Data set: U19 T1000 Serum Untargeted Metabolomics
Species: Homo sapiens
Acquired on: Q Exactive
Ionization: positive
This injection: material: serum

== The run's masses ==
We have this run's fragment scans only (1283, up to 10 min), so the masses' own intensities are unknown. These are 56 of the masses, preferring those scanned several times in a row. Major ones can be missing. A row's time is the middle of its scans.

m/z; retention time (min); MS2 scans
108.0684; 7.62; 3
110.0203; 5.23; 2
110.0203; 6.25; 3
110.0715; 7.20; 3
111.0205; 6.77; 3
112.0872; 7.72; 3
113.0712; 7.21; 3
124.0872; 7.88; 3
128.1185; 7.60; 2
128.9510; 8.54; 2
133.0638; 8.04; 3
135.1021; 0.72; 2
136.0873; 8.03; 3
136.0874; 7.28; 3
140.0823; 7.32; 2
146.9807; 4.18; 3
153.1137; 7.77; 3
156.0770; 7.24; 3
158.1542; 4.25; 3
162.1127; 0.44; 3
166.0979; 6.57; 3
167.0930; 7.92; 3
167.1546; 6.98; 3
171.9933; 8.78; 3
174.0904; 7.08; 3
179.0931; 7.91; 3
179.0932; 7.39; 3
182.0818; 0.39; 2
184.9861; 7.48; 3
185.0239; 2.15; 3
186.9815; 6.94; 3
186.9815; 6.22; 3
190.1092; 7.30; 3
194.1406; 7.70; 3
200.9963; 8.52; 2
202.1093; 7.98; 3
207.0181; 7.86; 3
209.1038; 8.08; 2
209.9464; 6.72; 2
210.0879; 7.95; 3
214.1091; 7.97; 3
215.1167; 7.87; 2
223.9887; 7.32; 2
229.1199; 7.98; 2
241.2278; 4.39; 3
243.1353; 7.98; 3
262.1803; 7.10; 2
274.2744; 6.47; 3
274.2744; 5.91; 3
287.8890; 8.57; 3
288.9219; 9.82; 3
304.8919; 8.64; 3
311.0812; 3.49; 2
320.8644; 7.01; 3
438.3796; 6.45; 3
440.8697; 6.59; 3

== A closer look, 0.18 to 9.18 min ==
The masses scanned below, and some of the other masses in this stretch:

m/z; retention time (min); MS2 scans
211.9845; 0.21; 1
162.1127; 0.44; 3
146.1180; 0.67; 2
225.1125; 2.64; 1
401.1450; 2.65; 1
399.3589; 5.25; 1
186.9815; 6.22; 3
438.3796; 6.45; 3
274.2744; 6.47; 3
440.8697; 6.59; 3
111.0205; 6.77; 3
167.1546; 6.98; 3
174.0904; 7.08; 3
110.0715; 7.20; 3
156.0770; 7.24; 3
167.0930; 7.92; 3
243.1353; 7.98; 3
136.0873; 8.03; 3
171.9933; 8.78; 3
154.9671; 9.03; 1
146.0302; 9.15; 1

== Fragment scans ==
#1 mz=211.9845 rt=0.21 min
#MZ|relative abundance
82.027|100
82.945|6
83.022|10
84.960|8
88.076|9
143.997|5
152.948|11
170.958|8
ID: Reads as inorganic or metal-containing ion. A better scan would help confirm this. (p = 0.78)

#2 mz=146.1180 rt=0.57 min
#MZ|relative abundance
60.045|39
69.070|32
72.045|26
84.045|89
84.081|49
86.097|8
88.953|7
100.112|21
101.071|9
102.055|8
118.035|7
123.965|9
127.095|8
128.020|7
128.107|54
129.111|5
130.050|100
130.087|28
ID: The ion is C7H16NO2+. (p = 1.00).
Peak assignments:
  m/z 60.045 C2H6NO+ (C5H10O lost)
  m/z 69.070 C5H9+ (C2H7NO2 lost)
  m/z 72.045 C3H6NO+ (C4H10O lost)
  m/z 84.045 C4H6NO+
  m/z 84.081 C5H10N+ (C2H6O2 lost)
  m/z 86.097 C5H12N+ (C2H4O2 lost)
  m/z 100.112 C6H14N+ (CH2O2 lost)
  m/z 102.055 C4H8NO2+ (C3H8 lost)
  m/z 128.107 C7H14NO+ (H2O lost)
  m/z 130.087 C6H12NO2+ (CH4 lost)

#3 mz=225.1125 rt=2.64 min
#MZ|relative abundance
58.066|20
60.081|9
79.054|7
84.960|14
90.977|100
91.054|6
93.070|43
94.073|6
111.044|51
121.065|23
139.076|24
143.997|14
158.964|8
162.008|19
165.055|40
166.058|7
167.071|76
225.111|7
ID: Ion formula probably C12H17O4+. (p = 0.83).
Possible structures for C12H16O4 [M+H]+ (probability):
  Pogostone, Cc1cc(O)c(C(=O)CCC(C)C)c(=O)o1: 0.14
  CCOc1cc(C2OCC(C)O2)ccc1O: 0.14
  not listed: 0.72
Peak assignments:
  m/z 79.054 C6H7+
  m/z 91.054 C7H7+
  m/z 93.070 C7H9+
  m/z 111.044 C6H7O2+
  m/z 121.065 C8H9O+
  m/z 139.076 C8H11O2+ (C4H6O2 lost)
  m/z 165.055 C9H9O3+ (C3H8O lost)
  m/z 167.071 C9H11O3+ (C3H6O lost)
  m/z 225.111 precursor

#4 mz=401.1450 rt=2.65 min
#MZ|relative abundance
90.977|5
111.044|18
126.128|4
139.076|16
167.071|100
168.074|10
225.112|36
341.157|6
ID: Ion formula probably C18H25O10+. (p = 0.80).
Peak assignments:
  m/z 111.044 C6H7O2+
  m/z 139.076 C8H11O2+
  m/z 167.071 C9H11O3+
  m/z 225.112 C12H17O4+

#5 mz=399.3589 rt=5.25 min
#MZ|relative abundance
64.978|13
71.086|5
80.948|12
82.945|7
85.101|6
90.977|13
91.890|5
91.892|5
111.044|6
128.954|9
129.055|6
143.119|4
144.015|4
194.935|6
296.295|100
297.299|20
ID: Likely pendecamaine, CCCCCCCCCCCCCCCC(=O)NCCC[N+](C)(C)CC(=O)[O-] or a close isomer (C23H46N2O3, [M+H]+). (p = 0.77). Class: Carboxylic acids and derivatives. A better scan would help confirm this.
Peak assignments:
  m/z 71.086 C5H11+
  m/z 85.101 C6H13+
  m/z 111.044 C6H7O2+
  m/z 129.055 C6H9O3+
  m/z 143.119 C7H15N2O+
  m/z 296.295 C19H38NO+

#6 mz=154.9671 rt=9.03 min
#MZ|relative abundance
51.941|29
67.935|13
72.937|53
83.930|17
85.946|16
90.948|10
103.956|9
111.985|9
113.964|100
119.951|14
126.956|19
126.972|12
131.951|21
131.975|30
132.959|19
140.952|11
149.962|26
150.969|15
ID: Reads as inorganic or metal-containing ion. (p = 0.80)

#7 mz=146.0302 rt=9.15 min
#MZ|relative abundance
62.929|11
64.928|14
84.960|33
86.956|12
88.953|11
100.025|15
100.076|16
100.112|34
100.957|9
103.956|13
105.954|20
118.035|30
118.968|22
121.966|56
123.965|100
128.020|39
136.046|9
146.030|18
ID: Neutral losses: H2O to 128.020, CO to 118.035, CH2O2 to 100.025, C3H9N to 86.956. No confident formula. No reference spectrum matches.

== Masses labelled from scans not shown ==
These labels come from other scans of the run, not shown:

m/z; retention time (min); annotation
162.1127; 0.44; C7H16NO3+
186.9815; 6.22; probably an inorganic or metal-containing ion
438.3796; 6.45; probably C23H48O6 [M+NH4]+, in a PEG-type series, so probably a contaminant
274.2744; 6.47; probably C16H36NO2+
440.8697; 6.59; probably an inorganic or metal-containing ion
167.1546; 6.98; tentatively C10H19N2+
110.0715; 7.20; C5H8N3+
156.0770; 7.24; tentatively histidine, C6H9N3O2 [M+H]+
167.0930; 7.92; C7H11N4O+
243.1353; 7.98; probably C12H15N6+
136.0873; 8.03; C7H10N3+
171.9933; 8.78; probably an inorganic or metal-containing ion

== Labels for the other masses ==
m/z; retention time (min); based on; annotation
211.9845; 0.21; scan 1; probably an inorganic or metal-containing ion
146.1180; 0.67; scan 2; C7H16NO2+
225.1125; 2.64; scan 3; tentatively C12H17O4+
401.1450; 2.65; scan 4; tentatively C18H25O10+
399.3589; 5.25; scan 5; likely pendecamaine or an isomer, C23H46N2O3 [M+H]+, usually a lab contaminant
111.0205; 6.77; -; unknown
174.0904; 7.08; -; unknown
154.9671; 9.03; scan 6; probably an inorganic or metal-containing ion
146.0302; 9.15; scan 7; unknown